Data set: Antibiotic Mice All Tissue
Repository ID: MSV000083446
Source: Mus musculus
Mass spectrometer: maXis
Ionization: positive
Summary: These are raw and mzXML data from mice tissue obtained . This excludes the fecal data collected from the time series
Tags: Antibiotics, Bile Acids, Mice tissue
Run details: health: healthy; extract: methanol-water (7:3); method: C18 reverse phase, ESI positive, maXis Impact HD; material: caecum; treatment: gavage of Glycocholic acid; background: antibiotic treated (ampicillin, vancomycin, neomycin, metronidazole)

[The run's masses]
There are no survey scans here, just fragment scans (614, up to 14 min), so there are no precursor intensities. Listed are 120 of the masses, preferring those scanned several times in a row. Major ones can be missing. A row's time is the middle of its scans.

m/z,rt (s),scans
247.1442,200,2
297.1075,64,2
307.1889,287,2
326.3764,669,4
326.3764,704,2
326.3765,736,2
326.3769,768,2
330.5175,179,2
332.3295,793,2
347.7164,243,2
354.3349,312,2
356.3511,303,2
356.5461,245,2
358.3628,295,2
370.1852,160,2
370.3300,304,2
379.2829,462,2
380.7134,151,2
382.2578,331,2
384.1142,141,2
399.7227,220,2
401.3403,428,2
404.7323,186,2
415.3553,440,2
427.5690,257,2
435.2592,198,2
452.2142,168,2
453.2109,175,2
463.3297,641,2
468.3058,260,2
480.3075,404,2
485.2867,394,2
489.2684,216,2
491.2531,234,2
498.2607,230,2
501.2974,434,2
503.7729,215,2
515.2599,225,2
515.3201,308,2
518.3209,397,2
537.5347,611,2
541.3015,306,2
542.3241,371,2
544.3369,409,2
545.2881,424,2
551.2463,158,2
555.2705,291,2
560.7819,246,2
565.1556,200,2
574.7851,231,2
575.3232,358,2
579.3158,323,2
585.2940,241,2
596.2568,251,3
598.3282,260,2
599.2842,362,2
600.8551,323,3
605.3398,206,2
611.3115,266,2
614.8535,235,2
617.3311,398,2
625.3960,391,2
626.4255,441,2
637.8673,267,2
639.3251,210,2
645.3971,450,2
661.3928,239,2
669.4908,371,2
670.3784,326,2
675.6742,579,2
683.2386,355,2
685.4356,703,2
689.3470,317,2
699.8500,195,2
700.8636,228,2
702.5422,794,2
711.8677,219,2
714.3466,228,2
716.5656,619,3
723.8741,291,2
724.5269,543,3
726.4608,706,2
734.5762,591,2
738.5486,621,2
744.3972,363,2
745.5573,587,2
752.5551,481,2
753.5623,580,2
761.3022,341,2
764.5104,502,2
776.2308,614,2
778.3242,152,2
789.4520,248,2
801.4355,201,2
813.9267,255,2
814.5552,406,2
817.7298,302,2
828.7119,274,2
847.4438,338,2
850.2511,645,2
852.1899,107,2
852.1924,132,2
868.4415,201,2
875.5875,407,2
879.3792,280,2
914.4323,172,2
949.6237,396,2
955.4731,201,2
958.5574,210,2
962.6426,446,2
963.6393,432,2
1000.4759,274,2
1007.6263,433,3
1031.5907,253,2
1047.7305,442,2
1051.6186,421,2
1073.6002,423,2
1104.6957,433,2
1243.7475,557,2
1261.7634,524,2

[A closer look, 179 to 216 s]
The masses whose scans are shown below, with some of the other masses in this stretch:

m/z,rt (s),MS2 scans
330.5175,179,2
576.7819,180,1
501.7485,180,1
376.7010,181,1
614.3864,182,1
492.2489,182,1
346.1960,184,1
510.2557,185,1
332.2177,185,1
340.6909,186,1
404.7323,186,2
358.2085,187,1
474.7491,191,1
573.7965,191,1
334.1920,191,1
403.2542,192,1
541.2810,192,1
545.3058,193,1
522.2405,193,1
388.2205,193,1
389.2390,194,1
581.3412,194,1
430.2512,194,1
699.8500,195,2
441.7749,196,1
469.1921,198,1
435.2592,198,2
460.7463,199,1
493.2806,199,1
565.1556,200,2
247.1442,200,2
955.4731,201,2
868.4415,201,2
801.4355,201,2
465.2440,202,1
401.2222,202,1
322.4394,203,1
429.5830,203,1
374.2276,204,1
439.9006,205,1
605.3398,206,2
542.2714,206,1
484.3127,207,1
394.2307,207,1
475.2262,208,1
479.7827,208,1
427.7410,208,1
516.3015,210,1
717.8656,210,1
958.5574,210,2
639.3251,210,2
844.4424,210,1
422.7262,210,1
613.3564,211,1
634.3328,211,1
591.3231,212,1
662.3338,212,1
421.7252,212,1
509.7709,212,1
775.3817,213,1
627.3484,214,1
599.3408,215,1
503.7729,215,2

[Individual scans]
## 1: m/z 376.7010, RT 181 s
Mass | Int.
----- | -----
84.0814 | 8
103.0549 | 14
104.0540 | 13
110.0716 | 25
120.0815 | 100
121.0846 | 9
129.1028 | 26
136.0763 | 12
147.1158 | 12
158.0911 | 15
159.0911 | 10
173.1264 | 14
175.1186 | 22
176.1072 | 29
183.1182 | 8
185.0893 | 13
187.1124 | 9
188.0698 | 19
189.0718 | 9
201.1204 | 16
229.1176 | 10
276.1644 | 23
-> Low-mass fragments fit 159.0911 C10H11N2+, 136.0763 C8H10NO+, 129.1028 C6H13N2O+, 120.0815 C8H10N+, 103.0549 C8H7+, 84.0814 C5H10N+.

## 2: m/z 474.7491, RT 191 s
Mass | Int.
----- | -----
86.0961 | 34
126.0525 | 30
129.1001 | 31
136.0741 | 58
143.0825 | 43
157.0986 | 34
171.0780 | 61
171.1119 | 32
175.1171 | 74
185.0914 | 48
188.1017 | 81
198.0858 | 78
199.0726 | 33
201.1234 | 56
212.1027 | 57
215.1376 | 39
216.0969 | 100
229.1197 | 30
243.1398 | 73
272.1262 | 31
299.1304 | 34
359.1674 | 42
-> Low-mass fragments fit 86.0961 C5H12N+.

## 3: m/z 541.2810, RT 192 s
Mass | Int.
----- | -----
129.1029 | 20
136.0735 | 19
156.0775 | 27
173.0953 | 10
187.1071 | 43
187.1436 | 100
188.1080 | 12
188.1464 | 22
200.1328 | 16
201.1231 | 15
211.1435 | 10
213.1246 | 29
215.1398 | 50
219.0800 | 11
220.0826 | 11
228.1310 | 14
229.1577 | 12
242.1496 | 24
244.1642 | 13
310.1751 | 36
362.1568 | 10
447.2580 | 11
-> Low-mass fragments fit 129.1029 C6H13N2O+.

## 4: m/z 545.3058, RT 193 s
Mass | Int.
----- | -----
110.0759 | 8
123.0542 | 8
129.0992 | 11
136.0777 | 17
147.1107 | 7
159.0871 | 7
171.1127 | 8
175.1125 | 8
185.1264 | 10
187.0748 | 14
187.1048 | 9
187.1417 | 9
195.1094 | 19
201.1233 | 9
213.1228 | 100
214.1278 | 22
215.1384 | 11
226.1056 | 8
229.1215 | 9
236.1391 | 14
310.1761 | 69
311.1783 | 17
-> Likely formula C27H40N6O6 ([M+H]+, ion C27H41N6O6+). A better scan would help confirm this.
Peaks:
- 310.1761: C15H24N3O4+
- 236.1391: C12H18N3O2+
- 229.1215: C15H17O2+
- 215.1384: C10H19N2O3+
- 213.1228: C10H17N2O3+
- 201.1233: C9H17N2O3+
- 195.1094: C5H15N4O4+
- 187.0748: C12H11O2+
- 175.1125: C12H15O+
- 171.1127: C8H15N2O2+
- 159.0871: C5H11N4O2+

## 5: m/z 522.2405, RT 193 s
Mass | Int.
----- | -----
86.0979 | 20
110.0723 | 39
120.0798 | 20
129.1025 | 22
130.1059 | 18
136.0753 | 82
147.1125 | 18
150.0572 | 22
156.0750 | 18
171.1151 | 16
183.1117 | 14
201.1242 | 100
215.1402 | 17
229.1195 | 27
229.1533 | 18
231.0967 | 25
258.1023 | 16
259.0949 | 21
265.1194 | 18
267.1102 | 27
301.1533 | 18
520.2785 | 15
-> Low-mass fragments fit 147.1125 C6H15N2O2+, 129.1025 C6H13N2O+.

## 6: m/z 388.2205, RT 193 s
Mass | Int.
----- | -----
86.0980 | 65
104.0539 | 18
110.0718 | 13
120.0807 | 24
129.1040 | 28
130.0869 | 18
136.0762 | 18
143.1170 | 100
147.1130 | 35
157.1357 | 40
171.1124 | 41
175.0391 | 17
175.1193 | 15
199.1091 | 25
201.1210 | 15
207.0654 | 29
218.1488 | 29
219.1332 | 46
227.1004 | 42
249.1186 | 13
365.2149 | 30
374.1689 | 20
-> Low-mass fragments fit 147.1130 C6H15N2O2+, 136.0762 C8H10NO+, 130.0869 C6H12NO2+, 120.0807 C8H10N+.

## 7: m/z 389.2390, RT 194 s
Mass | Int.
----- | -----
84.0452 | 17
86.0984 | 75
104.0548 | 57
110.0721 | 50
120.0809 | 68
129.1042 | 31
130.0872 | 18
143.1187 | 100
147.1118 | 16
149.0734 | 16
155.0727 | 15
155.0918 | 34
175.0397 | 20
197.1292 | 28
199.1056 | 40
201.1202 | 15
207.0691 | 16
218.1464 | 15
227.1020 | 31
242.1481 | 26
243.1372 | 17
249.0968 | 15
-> Low-mass fragments fit 143.1187 C7H15N2O+, 120.0809 C8H10N+, 84.0452 C4H6NO+.

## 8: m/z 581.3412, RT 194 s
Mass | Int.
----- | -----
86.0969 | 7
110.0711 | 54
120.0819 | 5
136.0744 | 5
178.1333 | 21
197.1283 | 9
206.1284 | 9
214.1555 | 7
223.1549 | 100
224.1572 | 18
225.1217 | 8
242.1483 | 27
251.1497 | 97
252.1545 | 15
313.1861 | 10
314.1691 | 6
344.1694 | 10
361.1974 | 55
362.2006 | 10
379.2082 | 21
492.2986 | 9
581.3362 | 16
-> Likely formula C26H44N8O7 ([M+H]+, ion C26H45N8O7+). Likely class: Polypeptides.
Possible structures for C26H44N8O7 [M+H]+ (probability):
- CC(C)CC(NC(=O)C(N)Cc1cnc[nH]1)C(=O)NC(CCC(N)=O)C(=O)NC(CC(C)C)C(=O)NC(C)C(=O)O (in silico), p=0.08
- CC(C)CC(N)C(=O)NC(Cc1cnc[nH]1)C(=O)NC(CCC(N)=O)C(=O)NC(CC(C)C)C(=O)NC(C)C(=O)O (in silico), p=0.04
- something else, p=0.88
Peaks:
- 581.3362: C26H45N8O7+ precursor
- 379.2082: C17H27N6O4+
- 313.1861: C14H25N4O4+
- 242.1483: C9H18N6O2+•
- 214.1555: C10H20N3O2+
- 206.1284: C11H16N3O+
- 197.1283: C10H17N2O2+
- 178.1333: C10H16N3+
- 110.0711: C5H8N3+
- 86.0969: C5H12N+

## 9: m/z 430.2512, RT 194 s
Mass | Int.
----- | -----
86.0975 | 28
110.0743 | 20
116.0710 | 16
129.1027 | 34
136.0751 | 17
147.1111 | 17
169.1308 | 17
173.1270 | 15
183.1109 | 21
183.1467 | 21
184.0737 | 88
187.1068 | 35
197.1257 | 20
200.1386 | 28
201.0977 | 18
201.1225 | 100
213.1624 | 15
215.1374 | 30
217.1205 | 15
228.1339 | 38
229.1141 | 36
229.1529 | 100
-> Low-mass fragments fit 129.1027 C6H13N2O+, 116.0710 C5H10NO2+.

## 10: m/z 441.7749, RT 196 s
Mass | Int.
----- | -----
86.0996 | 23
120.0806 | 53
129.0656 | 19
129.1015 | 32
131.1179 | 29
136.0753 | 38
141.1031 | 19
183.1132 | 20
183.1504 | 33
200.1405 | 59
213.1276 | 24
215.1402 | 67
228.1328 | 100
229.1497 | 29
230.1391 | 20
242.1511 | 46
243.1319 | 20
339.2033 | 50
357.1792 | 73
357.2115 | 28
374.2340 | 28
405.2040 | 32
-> Low-mass fragments fit 141.1031 C7H13N2O+, 129.0656 C5H9N2O2+, 120.0806 C8H10N+.

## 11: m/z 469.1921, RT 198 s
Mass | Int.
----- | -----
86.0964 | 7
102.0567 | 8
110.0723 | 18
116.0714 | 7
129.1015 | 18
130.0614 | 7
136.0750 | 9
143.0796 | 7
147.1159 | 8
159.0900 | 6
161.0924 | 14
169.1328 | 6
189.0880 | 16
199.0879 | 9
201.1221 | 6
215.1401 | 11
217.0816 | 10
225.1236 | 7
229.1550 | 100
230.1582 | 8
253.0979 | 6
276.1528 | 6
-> Low-mass fragments fit 116.0714 C5H10NO2+, 86.0964 C5H12N+.

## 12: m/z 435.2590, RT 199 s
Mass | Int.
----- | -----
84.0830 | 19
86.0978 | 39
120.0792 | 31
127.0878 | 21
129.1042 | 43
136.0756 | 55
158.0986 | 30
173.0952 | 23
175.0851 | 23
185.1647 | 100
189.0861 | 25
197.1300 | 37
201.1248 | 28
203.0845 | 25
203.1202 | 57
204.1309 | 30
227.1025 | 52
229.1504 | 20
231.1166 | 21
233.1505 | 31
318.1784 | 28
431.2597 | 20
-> Ion formula probably C22H35N4O5+.

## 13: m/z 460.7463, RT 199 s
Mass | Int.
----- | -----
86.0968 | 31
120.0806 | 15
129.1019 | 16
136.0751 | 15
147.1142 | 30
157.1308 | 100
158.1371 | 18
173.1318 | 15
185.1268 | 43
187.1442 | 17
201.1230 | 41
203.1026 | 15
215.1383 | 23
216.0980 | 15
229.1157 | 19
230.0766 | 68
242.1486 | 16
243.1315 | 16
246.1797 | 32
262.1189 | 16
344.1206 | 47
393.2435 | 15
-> Low-mass fragments fit 173.1318 C13H17+, 120.0806 C8H10N+, 86.0968 C5H12N+.

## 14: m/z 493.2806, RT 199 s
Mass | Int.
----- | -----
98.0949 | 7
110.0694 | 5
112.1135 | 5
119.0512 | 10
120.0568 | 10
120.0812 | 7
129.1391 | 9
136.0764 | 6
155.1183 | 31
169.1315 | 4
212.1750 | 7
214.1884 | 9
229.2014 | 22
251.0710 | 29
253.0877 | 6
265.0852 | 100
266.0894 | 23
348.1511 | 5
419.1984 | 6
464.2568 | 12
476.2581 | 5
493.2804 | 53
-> Tentatively O=C1C2c3cc(ccc3OC2c2ccc(O)cc2)C2CC(O)=NCCCN1CCCCNCCCN2 or a related isomer (C28H36N4O4, [M+H]+).
Possible structures for C28H36N4O4 [M+H]+ (probability):
- O=C1C2c3cc(ccc3OC2c2ccc(O)cc2)C2CC(O)=NCCCN1CCCCNCCCN2, p=0.35
- O=C1CC2NCCCNCCCCN(CCCN1)C(=O)C=Cc1ccc(O)c(c1)Oc1ccc2cc1, p=0.12
- O=C1CC2NCCCNCCCCN(CCCN1)C(=O)C1c3c(cccc32)OC1c1ccc(O)cc1, p=0.11
- O=C1CC2NCCCCNCCCN(CCCN1)C(=O)C1c3cc2ccc3OC1c1ccc(O)cc1, p=0.06
- something else, p=0.36
Peaks:
- 493.2804: C28H37N4O4+ precursor
- 464.2568: C27H34N3O4+
- 419.1984: C25H27N2O4+
- 265.0852: C17H13O3+
- 251.0710: C16H11O3+
- 229.2014: C11H25N4O+
- 212.1750: C11H22N3O+
- 155.1183: C8H15N2O+
- 136.0764: C8H10NO+
- 129.1391: C7H17N2+
- 120.0812: C8H10N+
- 120.0568: C8H8O+•

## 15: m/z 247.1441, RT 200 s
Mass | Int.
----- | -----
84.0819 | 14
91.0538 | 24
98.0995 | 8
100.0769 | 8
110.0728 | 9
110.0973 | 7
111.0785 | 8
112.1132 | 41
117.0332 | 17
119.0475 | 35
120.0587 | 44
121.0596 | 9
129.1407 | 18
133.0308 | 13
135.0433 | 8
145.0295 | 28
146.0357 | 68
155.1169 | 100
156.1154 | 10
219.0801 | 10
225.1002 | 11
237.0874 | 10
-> Low-mass fragments fit 110.0973 C7H12N+, 91.0538 C7H7+.

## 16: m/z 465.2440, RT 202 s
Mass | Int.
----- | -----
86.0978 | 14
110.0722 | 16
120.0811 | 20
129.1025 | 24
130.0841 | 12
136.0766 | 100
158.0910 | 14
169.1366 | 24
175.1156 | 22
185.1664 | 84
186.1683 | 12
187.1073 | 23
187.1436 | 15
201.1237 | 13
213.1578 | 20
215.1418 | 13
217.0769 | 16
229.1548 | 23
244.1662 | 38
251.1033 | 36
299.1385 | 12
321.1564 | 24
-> Low-mass fragments fit 136.0766 C8H10NO+, 129.1025 C6H13N2O+, 120.0811 C8H10N+.

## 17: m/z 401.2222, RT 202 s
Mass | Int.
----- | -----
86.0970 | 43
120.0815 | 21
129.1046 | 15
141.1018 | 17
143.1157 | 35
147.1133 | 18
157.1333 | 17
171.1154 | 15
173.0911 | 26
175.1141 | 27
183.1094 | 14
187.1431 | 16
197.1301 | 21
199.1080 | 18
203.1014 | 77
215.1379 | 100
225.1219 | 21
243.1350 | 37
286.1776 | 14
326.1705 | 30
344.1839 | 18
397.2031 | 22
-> Low-mass fragments fit 120.0815 C8H10N+, 86.0970 C5H12N+.

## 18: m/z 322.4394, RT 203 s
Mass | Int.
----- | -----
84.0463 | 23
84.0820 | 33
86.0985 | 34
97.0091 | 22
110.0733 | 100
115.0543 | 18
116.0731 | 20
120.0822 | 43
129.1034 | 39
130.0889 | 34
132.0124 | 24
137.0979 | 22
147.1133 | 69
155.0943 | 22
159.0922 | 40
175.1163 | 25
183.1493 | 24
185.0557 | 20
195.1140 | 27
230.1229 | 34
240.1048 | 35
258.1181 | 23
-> Low-mass fragments fit 115.0543 C9H7+.

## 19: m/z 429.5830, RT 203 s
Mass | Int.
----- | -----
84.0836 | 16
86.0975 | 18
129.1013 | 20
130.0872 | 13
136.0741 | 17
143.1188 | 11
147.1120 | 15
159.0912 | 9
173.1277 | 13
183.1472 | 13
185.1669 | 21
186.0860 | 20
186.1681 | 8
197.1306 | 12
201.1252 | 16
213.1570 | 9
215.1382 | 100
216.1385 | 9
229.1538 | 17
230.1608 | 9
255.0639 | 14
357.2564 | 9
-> Low-mass fragments fit 159.0912 C10H11N2+, 147.1120 C6H15N2O2+.

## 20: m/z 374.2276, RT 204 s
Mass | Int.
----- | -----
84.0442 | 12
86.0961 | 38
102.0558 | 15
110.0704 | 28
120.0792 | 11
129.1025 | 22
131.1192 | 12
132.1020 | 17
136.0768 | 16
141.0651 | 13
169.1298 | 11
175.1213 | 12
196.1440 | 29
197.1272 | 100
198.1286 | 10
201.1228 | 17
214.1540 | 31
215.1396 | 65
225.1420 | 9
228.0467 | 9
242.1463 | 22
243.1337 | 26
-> Ion formula probably C17H32N3O6+.
Possible structures for C17H31N3O6 [M+H]+ (probability):
- Glu-Ile-Leu, CCC(C)C(NC(=O)C(N)CCC(=O)O)C(=O)NC(CC(C)C)C(=O)O, p=0.07
- Ile-Glu-Ile, CCC(C)C(N)C(=O)NC(CCC(=O)O)C(=O)NC(C(=O)O)C(C)CC, p=0.06
- Leu-Glu-Leu, CC(C)CC(N)C(=O)NC(CCC(=O)O)C(=O)NC(CC(C)C)C(=O)O, p=0.05
- Leu-Glu-Ile, CCC(C)C(NC(=O)C(CCC(=O)O)NC(=O)C(N)CC(C)C)C(=O)O, p=0.05
- something else, p=0.77
Peaks:
- 243.1337: C11H19N2O4+
- 215.1396: C10H19N2O3+
- 214.1540: C10H20N3O2+
- 201.1228: C9H17N2O3+
- 196.1440: C10H18N3O+
- 141.0651: C6H9N2O2+
- 132.1020: C6H14NO2+
- 129.1025: C6H13N2O+
- 110.0704: C5H8N3+
- 102.0558: C4H8NO2+
- 86.0961: C5H12N+
- 84.0442: C4H6NO+

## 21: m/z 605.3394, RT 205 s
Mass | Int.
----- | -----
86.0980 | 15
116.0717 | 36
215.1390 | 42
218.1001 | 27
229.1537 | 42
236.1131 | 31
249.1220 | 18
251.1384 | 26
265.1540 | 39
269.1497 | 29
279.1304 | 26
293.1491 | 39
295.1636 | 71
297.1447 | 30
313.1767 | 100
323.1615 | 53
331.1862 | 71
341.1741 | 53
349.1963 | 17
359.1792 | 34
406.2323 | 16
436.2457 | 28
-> Likely formula C27H48N4O11 ([M+H]+, ion C27H49N4O11+). Likely class: Carboxylic acids and derivatives.
Peaks:
- 436.2457: C24H36O7+•
- 349.1963: C15H29N2O7+
- 331.1862: C15H27N2O6+
- 323.1615: C16H23N2O5+
- 313.1767: C15H25N2O5+
- 297.1447: C14H21N2O5+
- 295.1636: C15H23N2O4+
- 293.1491: C15H21N2O4+
- 279.1304: C9H19N4O6+
- 269.1497: C13H21N2O4+
- 265.1540: C14H21N2O3+
- 251.1384: C13H19N2O3+
- 249.1220: C13H17N2O3+
- 236.1131: C9H18NO6+
- 229.1537: C11H21N2O3+
- 215.1390: C10H19N2O3+

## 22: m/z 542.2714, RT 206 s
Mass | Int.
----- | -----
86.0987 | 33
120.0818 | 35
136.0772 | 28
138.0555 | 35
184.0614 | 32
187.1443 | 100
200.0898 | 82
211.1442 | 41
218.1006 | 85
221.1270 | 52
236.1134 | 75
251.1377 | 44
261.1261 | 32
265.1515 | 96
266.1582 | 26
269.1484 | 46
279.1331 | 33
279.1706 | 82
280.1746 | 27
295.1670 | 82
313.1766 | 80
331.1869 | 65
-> Likely formula C25H39N3O10 ([M+H]+, ion C25H40N3O10+). Likely class: Carboxylic acids and derivatives.
Possible structures for C25H39N3O10 [M+H]+ (probability):
- CC(C)CC(NC(=O)C(NCC(=O)C(O)C(O)C(O)CO)C(C)O)C(=O)NC(Cc1ccccc1)C(=O)O (in silico), p=0.18
- CCC(C)C(NC(=O)C(NCC(=O)C(O)C(O)C(O)CO)C(C)O)C(=O)NC(Cc1ccccc1)C(=O)O (in silico), p=0.03
- something else, p=0.79
Peaks:
- 331.1869: C15H27N2O6+
- 313.1766: C15H25N2O5+
- 295.1670: C18H21N3O+•
- 279.1706: C15H23N2O3+
- 279.1331: C14H19N2O4+
- 269.1484: C13H21N2O4+
- 266.1582: C11H24NO6+
- 251.1377: C13H19N2O3+
- 236.1134: C9H18NO6+
- 211.1442: C11H19N2O2+
- 187.1443: C9H19N2O2+
- 184.0614: C8H10NO4+
- 138.0555: C7H8NO2+

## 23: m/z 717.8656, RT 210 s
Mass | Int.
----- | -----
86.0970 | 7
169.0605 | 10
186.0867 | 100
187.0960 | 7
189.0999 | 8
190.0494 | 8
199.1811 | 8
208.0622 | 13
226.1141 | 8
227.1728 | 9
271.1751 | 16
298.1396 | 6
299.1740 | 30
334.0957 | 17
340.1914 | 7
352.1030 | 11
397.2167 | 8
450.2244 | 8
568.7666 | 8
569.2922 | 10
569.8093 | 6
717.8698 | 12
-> Low-mass fragments fit 169.0605 C7H9N2O3+, 86.0970 C5H12N+.

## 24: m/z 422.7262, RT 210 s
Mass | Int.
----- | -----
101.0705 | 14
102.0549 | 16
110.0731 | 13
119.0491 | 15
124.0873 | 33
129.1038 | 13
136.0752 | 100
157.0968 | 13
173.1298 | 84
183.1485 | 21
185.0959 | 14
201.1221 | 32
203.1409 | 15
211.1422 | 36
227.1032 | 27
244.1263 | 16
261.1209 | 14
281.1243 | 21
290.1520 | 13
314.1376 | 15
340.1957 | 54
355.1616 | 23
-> Low-mass fragments fit 102.0549 C4H8NO2+, 101.0705 C4H9N2O+.

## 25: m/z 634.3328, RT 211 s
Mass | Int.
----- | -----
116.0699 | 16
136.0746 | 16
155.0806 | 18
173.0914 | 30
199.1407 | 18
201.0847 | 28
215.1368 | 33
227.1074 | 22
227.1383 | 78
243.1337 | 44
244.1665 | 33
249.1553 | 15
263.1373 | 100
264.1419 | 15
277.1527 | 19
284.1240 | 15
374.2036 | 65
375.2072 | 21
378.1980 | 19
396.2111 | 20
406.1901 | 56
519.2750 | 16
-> Low-mass fragments fit 173.0914 C7H13N2O3+, 116.0699 C5H10NO2+.

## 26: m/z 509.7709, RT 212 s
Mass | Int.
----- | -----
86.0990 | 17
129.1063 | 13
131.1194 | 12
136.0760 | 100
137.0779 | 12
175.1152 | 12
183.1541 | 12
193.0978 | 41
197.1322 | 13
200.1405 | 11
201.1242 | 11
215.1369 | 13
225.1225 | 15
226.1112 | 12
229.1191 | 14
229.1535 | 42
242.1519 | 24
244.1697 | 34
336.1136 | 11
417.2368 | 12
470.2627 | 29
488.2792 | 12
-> Low-mass fragments fit 136.0760 C8H10NO+.

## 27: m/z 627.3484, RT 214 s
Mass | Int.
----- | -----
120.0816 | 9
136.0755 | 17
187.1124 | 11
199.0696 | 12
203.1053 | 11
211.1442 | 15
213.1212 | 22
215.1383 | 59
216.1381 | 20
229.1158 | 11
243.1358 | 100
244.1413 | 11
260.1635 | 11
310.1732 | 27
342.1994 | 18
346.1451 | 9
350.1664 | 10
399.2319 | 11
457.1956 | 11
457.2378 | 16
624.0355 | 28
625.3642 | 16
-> Low-mass fragments fit 120.0816 C8H10N+.

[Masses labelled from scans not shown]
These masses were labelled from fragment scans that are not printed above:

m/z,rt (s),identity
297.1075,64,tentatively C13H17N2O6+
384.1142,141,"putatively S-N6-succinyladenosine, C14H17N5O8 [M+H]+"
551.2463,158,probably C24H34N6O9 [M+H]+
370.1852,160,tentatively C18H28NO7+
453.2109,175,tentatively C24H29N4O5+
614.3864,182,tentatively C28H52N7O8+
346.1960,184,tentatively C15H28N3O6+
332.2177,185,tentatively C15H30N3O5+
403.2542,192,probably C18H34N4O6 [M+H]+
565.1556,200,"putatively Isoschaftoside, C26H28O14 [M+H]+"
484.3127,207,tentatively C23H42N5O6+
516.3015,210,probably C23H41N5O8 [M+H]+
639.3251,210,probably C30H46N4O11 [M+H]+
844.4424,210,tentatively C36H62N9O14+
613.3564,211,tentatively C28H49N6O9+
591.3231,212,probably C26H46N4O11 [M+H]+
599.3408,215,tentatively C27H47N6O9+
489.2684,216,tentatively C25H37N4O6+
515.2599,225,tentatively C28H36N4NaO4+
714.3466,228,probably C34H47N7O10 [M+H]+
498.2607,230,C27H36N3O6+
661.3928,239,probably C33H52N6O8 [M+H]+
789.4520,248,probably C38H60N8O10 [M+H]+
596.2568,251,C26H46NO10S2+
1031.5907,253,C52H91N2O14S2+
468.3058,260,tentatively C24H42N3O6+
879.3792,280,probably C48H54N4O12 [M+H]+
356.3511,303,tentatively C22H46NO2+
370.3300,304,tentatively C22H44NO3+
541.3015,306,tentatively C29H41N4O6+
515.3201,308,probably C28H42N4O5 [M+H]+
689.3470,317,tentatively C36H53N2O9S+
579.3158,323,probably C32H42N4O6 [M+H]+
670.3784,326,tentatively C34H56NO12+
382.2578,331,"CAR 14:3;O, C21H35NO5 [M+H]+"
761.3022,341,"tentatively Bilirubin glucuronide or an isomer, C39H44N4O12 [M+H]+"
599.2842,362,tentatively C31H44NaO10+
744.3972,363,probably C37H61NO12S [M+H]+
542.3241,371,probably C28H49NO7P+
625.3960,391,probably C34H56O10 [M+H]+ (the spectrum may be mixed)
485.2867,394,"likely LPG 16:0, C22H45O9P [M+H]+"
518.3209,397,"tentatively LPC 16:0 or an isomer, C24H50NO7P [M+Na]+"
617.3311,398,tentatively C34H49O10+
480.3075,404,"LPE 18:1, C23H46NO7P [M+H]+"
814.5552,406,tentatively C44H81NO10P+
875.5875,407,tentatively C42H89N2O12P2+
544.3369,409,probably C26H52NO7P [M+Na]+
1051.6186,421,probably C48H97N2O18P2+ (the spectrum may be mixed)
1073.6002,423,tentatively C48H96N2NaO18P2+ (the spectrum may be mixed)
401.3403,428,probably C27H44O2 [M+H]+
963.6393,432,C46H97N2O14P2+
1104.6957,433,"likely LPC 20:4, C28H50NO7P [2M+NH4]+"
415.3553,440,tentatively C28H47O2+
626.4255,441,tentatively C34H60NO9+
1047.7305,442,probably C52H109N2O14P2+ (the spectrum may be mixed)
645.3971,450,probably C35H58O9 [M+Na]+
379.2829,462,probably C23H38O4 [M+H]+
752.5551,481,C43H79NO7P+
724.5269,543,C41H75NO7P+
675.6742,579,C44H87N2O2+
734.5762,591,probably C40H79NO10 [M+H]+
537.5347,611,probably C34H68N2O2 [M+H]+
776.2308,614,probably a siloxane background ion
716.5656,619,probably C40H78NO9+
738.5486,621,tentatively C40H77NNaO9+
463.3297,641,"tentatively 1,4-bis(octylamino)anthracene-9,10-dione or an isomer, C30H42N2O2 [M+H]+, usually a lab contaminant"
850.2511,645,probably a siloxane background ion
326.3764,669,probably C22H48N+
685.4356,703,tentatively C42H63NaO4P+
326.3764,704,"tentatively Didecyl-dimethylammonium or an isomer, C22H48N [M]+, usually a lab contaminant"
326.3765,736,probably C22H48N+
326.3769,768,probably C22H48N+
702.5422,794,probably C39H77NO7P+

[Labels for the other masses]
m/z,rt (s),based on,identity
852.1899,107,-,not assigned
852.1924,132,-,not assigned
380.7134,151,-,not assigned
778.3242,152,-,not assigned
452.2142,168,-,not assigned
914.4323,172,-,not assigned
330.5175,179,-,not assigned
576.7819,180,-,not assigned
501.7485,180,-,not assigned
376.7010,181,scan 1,not assigned
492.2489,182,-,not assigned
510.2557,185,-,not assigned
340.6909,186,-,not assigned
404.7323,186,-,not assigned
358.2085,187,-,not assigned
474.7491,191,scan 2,not assigned
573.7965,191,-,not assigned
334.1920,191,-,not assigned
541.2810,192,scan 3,not assigned
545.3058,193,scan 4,probably C27H40N6O6 [M+H]+
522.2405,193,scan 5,not assigned
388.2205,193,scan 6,not assigned
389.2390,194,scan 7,not assigned
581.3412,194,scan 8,probably C26H44N8O7 [M+H]+
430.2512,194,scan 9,not assigned
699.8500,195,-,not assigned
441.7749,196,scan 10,not assigned
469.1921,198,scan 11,not assigned
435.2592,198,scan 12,tentatively C22H35N4O5+
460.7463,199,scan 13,not assigned
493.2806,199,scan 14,"tentatively O=C1C2c3cc(ccc3OC2c2ccc(O)cc2)C2CC(O)=NCCCN1CCCCNCCCN2 or an isomer, C28H36N4O4 [M+H]+"
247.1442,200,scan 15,not assigned
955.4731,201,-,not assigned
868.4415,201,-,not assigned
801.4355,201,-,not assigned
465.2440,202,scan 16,not assigned
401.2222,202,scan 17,not assigned
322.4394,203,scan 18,not assigned
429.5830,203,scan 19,not assigned
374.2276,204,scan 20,tentatively C17H32N3O6+
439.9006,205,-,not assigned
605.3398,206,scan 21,probably C27H48N4O11 [M+H]+
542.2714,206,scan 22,probably C25H39N3O10 [M+H]+
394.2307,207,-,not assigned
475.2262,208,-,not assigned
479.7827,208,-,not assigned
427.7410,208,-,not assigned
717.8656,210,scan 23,not assigned
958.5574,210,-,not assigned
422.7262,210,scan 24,not assigned
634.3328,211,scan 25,not assigned
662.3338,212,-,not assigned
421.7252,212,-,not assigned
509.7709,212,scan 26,not assigned
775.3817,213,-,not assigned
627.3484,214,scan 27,not assigned
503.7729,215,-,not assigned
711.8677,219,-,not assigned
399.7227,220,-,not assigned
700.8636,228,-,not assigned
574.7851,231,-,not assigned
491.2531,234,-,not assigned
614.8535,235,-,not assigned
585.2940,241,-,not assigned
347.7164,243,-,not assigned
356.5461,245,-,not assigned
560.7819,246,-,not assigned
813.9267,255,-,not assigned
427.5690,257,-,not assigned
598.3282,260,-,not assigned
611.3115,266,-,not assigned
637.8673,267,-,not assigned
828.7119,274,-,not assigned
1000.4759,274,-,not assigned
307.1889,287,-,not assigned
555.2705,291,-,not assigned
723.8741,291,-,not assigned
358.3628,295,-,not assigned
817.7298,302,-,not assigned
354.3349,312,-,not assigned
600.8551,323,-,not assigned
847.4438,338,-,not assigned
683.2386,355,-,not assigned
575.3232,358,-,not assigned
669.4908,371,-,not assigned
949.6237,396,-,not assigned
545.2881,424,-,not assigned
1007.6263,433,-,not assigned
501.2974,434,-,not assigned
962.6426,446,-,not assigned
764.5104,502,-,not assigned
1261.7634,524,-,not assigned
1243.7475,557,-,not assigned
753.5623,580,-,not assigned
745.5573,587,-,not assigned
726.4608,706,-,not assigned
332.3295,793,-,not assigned